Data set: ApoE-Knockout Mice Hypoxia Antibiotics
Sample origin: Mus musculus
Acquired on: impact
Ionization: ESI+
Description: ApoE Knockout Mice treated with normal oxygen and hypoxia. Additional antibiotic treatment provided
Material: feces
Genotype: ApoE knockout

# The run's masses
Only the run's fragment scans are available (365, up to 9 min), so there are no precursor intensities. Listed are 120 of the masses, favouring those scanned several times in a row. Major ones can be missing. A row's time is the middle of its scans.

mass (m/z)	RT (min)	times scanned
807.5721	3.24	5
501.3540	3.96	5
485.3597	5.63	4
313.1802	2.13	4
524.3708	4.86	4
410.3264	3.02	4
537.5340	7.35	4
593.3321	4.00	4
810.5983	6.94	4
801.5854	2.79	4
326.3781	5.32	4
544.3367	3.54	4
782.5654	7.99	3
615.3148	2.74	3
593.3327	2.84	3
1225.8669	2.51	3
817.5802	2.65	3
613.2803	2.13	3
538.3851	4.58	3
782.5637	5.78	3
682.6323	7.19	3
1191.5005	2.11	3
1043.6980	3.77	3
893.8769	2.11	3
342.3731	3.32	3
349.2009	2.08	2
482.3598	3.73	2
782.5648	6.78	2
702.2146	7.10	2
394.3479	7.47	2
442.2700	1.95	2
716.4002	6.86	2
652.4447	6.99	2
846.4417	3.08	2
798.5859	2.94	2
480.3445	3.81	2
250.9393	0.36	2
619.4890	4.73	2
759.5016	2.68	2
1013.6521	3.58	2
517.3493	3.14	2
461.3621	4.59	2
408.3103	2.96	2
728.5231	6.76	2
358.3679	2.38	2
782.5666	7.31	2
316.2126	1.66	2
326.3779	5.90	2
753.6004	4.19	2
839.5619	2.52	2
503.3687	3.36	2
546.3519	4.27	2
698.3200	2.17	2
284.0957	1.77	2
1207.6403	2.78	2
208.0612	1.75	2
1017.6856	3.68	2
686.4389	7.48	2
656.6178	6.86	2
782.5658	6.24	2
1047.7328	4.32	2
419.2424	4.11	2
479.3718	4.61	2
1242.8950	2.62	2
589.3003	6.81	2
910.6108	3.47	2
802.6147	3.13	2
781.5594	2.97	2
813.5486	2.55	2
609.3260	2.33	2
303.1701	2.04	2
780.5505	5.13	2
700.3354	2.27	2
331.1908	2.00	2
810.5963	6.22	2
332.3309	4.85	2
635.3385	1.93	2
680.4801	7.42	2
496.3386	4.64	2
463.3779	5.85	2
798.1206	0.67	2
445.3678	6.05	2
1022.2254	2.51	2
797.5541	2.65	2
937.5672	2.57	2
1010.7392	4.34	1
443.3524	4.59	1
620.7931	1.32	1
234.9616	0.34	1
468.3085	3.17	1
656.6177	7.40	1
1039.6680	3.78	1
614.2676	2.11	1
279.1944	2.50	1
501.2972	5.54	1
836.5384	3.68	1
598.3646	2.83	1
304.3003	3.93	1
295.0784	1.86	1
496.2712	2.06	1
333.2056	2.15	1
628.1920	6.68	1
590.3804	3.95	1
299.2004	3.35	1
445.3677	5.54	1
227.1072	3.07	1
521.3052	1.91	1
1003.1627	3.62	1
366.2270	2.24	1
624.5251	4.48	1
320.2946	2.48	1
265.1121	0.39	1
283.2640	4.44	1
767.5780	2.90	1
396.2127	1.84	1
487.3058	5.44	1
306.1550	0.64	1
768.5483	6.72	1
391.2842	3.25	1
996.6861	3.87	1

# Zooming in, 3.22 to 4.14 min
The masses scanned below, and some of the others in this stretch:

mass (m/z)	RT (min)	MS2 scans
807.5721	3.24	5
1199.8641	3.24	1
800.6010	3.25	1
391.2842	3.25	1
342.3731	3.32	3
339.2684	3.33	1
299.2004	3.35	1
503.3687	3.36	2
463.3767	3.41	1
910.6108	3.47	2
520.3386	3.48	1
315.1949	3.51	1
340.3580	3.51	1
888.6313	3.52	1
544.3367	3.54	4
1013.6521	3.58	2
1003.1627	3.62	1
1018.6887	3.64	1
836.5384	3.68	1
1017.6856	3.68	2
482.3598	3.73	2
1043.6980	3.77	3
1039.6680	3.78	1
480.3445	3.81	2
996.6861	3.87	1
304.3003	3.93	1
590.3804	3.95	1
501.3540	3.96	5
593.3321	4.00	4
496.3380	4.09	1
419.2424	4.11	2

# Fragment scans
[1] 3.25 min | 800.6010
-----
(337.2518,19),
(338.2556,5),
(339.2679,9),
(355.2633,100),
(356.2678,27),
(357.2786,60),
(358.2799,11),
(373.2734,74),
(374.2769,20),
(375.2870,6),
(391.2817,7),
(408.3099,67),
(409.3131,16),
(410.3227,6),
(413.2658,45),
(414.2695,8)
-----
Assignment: Best ion formula, uncertain: C48H82NO8+. (p = 0.62).
Annotated peaks: 408.3099: C24H42NO4+; 373.2734: C24H37O3+; 357.2786: C24H37O2+; 355.2633: C24H35O2+; 339.2679: C24H35O+; 337.2518: C24H33O+

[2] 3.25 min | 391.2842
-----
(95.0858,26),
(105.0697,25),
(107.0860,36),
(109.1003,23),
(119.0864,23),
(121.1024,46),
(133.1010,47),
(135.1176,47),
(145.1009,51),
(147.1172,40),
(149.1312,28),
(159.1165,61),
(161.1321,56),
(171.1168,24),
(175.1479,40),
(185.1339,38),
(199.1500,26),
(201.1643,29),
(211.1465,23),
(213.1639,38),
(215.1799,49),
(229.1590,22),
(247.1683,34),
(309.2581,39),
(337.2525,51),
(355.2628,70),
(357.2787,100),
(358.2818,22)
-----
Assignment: The ion is C24H39O4+. (p = 1.00). Likely class: Steroids and steroid derivatives.
Annotated peaks: 355.2628: C24H35O2+ loss of 2 H2O; 337.2525: C24H33O+ loss of 3 H2O; 309.2581: C23H33+; 247.1683: C16H23O2+; 229.1590: C16H21O+; 215.1799: C16H23+; 213.1639: C16H21+; 201.1643: C15H21+; 185.1339: C14H17+; 175.1479: C13H19+; 171.1168: C13H15+; 161.1321: C12H17+; 159.1165: C12H15+; 147.1172: C11H15+; 145.1009: C11H13+; 135.1176: C10H15+; 133.1010: C10H13+; 121.1024: C9H13+; 119.0864: C9H11+; 109.1003: C8H13+; 107.0860: C8H11+; 105.0697: C8H9+; 95.0858: C7H11+

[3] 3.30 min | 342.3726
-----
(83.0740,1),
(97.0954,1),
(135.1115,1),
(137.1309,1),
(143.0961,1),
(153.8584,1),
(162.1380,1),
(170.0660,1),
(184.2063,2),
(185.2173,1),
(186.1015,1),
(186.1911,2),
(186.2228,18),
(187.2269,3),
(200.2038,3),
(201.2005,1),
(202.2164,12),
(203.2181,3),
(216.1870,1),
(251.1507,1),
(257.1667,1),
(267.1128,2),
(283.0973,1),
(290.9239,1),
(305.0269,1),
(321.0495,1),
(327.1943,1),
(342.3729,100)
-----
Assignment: Best ion formula, uncertain: C22H48NO+. A better scan would help confirm this. (p = 0.85).
Annotated peaks: 342.3729: precursor; 202.2164: C12H28NO+; 186.2228: C12H28N+; 184.2063: C12H26N+

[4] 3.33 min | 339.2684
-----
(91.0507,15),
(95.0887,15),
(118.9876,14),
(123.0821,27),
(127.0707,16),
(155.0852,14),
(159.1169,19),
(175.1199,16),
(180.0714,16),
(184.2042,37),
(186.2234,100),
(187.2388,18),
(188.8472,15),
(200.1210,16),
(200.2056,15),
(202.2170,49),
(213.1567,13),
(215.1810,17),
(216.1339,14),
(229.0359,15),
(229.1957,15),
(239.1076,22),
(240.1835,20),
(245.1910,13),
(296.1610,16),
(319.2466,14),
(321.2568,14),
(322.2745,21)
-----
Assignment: Fragments with one fitting formula: 159.1169 C12H15+, 155.0852 C12H11+.

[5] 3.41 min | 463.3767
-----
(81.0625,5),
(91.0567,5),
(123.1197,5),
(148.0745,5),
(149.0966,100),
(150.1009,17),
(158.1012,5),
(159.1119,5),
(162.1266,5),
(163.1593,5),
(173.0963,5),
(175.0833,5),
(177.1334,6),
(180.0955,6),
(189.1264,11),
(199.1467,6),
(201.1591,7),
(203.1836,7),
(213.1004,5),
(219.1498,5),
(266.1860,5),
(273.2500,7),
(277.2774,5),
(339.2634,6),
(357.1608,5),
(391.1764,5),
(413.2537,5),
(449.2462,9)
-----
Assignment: Best ion formula, uncertain: C29H51O4+. (p = 0.80).
Structure candidates for C29H50O4 [M+H]+, most likely first: Alpha-Tocospiro A, CC(=O)C1(O)C(C)=C(C)C(=O)C12CCC(C)(CCCC(C)CCCC(C)CCCC(C)C)O2: 0.23; CC(=O)C12OC(C)(CCCC(C)CCCC(C)CCCC(C)C)CCC1(O)C(=O)C(C)=C2C: 0.07; CC1=C(C)C(=O)C2(CCC(C)(CCCC(C)CCCC(C)CCCC(C)C)O2)C(C)(O)C1=O: 0.05; other: 0.65
Annotated peaks: 189.1264: C13H17O+; 173.0963: C12H13O+; 149.0966: C10H13O+

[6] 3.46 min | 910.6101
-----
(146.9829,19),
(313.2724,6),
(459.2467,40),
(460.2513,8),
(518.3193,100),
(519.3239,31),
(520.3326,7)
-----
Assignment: Best ion formula, uncertain: C48H90NNaO11P+. This ion alone may not settle the call. (p = 0.71).
Annotated peaks: 518.3193: C24H50NNaO7P+; 313.2724: C19H37O3+; 146.9829: C2H5NaO4P+

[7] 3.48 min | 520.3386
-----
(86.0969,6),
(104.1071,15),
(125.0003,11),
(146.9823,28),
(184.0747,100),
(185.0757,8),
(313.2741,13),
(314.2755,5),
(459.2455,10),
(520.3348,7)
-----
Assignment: A weak lead: LPC 18:2, C26H50NO7P, [M+H]+. (p = 0.54).
Annotated peaks: 520.3348: precursor; 313.2741: C19H37O3+; 125.0003: C2H6O4P+; 104.1071: C5H14NO+; 86.0969: C5H12N+

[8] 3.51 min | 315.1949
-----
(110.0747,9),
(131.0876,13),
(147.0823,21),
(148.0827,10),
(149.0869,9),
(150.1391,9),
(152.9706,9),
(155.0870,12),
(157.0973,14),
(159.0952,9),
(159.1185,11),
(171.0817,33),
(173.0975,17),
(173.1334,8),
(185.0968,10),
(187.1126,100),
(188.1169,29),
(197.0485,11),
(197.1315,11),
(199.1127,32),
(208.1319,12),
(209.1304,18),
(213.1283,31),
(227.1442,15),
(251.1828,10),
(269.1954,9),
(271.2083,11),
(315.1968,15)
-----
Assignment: Likely formula C20H26O3 ([M+H]+, ion C20H27O3+). (p = 0.76).
Structure candidates for C20H26O3 [M+H]+, most likely first: CC(C)c1ccc2c(c1)C(=O)CC1C(C)(C(=O)O)CCCC21C: 0.24; CC(C)c1ccc2c(c1)C(=O)CC1C(C)(C)CCCC21C(=O)O: 0.03; other: 0.73
Annotated peaks: 315.1968: precursor; 227.1442: C16H19O+ loss of C4H8O2; 213.1283: C15H17O+; 199.1127: C14H15O+; 197.1315: C15H17+; 187.1126: C13H15O+; 185.0968: C13H13O+; 173.1334: C13H17+; 173.0975: C12H13O+; 171.0817: C12H11O+

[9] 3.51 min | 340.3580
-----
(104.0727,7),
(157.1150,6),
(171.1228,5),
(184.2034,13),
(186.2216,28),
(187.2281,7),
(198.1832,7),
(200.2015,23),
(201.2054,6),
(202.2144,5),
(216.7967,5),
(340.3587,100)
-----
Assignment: Best ion formula, uncertain: C22H46NO+. A better scan would help confirm this.

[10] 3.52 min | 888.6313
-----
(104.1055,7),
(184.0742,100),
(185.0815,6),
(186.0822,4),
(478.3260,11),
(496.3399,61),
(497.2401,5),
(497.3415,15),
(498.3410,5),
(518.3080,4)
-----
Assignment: Likely formula C48H90NO11P ([M+H]+, ion C48H91NO11P+). (p = 0.71).
Structure candidates for C48H90NO11P [M+H]+, most likely first: CCCCCCCCCCCCCCCCCCCC(=O)OCC(COP(=O)([O-])OCC[N+](C)(C)C)OC(=O)CCCCCCC1C(O)CC(=O)C1C=CC(O)CCCCC: 0.04; CCCCCCCCCCCCCCCCCCCC(=O)OC(COC(=O)CCCCCCC1C(O)CC(=O)C1C=CC(O)CCCCC)COP(=O)([O-])OCC[N+](C)(C)C: 0.04; CCCCCCCCCCCCCCCC(=O)OCC(COP(=O)([O-])OCC[N+](C)(C)C)OC(=O)CCCCCCCCCCC1C(=O)CC(O)C1C=CC(O)CCCCC (in silico): 0.03; other: 0.89
Annotated peaks: 518.3080: C22H49NO10P+; 496.3399: C24H51NO7P+; 185.0815: C9H13O4+; 184.0742: C5H15NO4P+

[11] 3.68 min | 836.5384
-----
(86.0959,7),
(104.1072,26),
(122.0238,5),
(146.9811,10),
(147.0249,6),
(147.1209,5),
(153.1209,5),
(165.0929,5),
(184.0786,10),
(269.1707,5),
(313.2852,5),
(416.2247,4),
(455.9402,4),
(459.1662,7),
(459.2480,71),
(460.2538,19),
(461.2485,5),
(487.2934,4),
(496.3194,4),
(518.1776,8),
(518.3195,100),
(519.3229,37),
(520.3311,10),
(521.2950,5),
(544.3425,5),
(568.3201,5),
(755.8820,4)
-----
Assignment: Best ion formula, uncertain: C46H79NO10P+. The call may need more than this one scan. (p = 0.53).
Annotated peaks: 544.3425: C28H51NO7P+; 496.3194: C27H47NO5P+; 416.2247: C27H30NO3+

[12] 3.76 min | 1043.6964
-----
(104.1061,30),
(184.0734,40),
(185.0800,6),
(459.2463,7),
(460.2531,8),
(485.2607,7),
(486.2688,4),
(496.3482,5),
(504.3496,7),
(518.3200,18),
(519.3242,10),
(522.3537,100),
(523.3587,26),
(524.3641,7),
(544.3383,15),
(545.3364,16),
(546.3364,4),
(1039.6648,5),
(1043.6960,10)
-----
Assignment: The ion is C52H105N2O14P2+. Much of the strong signal is not assigned to this ion.

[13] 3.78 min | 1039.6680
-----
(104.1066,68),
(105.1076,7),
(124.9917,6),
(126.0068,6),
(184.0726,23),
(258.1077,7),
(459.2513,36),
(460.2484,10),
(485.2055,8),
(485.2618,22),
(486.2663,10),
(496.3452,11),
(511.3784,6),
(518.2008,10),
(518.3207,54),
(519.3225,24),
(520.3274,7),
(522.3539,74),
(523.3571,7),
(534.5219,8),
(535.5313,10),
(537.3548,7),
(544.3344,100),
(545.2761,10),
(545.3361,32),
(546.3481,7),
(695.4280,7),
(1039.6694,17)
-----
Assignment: Fragments with one fitting formula: 104.1066 C5H14NO+.

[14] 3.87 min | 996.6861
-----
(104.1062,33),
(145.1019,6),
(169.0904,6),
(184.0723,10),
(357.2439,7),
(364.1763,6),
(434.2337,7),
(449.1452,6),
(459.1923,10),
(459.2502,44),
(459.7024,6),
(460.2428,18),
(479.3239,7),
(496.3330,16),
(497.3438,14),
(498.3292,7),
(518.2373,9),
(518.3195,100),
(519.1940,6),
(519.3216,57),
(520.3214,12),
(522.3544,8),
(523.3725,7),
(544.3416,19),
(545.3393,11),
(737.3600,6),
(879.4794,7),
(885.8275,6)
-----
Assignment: Fragments with one fitting formula: 145.1019 C11H13+, 104.1062 C5H14NO+.

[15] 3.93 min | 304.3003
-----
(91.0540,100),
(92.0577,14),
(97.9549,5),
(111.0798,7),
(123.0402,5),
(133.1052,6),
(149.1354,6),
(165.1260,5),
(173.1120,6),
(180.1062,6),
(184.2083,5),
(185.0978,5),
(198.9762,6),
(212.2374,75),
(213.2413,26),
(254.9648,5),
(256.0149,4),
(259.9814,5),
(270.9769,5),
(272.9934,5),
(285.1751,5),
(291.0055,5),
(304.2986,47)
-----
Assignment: The ion is C21H38N+. (p = 0.97). Likely class: Benzene and substituted derivatives. A better scan would help confirm this.
Annotated peaks: 304.2986: precursor; 212.2374: C14H30N+ loss of C7H8; 91.0540: C7H7+

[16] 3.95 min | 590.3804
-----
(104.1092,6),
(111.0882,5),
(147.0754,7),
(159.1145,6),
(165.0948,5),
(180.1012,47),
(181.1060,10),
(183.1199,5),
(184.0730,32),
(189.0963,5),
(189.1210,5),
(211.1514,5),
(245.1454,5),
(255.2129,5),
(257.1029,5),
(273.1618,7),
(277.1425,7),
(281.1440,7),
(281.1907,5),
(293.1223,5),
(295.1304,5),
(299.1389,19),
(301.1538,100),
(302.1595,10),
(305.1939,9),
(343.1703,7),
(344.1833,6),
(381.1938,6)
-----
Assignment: Best ion formula, uncertain: C30H57NO8P+.

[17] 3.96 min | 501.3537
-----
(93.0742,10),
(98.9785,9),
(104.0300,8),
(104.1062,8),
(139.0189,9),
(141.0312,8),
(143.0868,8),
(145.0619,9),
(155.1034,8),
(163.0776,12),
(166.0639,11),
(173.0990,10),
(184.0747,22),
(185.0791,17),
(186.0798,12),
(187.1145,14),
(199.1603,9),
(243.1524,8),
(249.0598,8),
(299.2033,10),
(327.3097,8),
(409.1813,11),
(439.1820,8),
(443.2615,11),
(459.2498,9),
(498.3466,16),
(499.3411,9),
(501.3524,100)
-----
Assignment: Fragments with one fitting formula: 143.0868 C11H11+, 104.1062 C5H14NO+.

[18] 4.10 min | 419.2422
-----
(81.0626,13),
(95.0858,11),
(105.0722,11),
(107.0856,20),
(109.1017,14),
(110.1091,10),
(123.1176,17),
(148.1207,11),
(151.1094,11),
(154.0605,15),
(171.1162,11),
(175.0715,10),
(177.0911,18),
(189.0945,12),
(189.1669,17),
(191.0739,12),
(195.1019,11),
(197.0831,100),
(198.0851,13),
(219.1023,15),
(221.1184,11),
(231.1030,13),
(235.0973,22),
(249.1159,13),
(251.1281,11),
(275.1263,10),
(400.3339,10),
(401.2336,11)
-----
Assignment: Best ion formula, uncertain: C24H35O6+. Much of the strong signal is not assigned to this ion.

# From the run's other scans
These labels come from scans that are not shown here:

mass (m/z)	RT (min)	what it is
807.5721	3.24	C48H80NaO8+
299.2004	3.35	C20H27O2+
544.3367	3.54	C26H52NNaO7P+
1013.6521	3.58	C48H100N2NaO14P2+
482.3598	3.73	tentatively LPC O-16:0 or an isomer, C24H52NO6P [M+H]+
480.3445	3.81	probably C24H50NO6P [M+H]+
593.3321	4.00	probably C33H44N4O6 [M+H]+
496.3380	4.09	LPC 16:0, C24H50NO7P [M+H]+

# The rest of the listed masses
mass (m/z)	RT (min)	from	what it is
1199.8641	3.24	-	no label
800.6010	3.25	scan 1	tentatively C48H82NO8+
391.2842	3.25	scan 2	C24H39O4+
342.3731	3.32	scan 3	tentatively C22H48NO+
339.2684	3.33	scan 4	no label
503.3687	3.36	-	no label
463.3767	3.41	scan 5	tentatively C29H51O4+
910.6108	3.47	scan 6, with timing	probably [M+Na]+ of the molecule that gives 888.6313 (C48H90NO11P)
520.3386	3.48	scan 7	tentatively LPC 18:2, C26H50NO7P [M+H]+
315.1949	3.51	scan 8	probably C20H26O3 [M+H]+
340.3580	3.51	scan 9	tentatively C22H46NO+
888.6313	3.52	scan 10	probably C48H90NO11P [M+H]+
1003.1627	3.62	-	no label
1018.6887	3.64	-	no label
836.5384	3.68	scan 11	tentatively C46H79NO10P+
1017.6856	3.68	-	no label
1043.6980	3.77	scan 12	probably C52H105N2O14P2+ (the spectrum may be mixed)
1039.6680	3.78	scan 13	no label
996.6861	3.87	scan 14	no label
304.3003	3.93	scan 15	probably C21H38N+
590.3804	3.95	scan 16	tentatively C30H57NO8P+
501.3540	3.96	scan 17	no label
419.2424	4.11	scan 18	tentatively C24H35O6+ (the spectrum may be mixed)

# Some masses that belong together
- At 3.52 min, 2 masses probably come from one molecule, C48H90NO11P: 888.6313 [M+H]+ and 910.6108 [M+Na]+.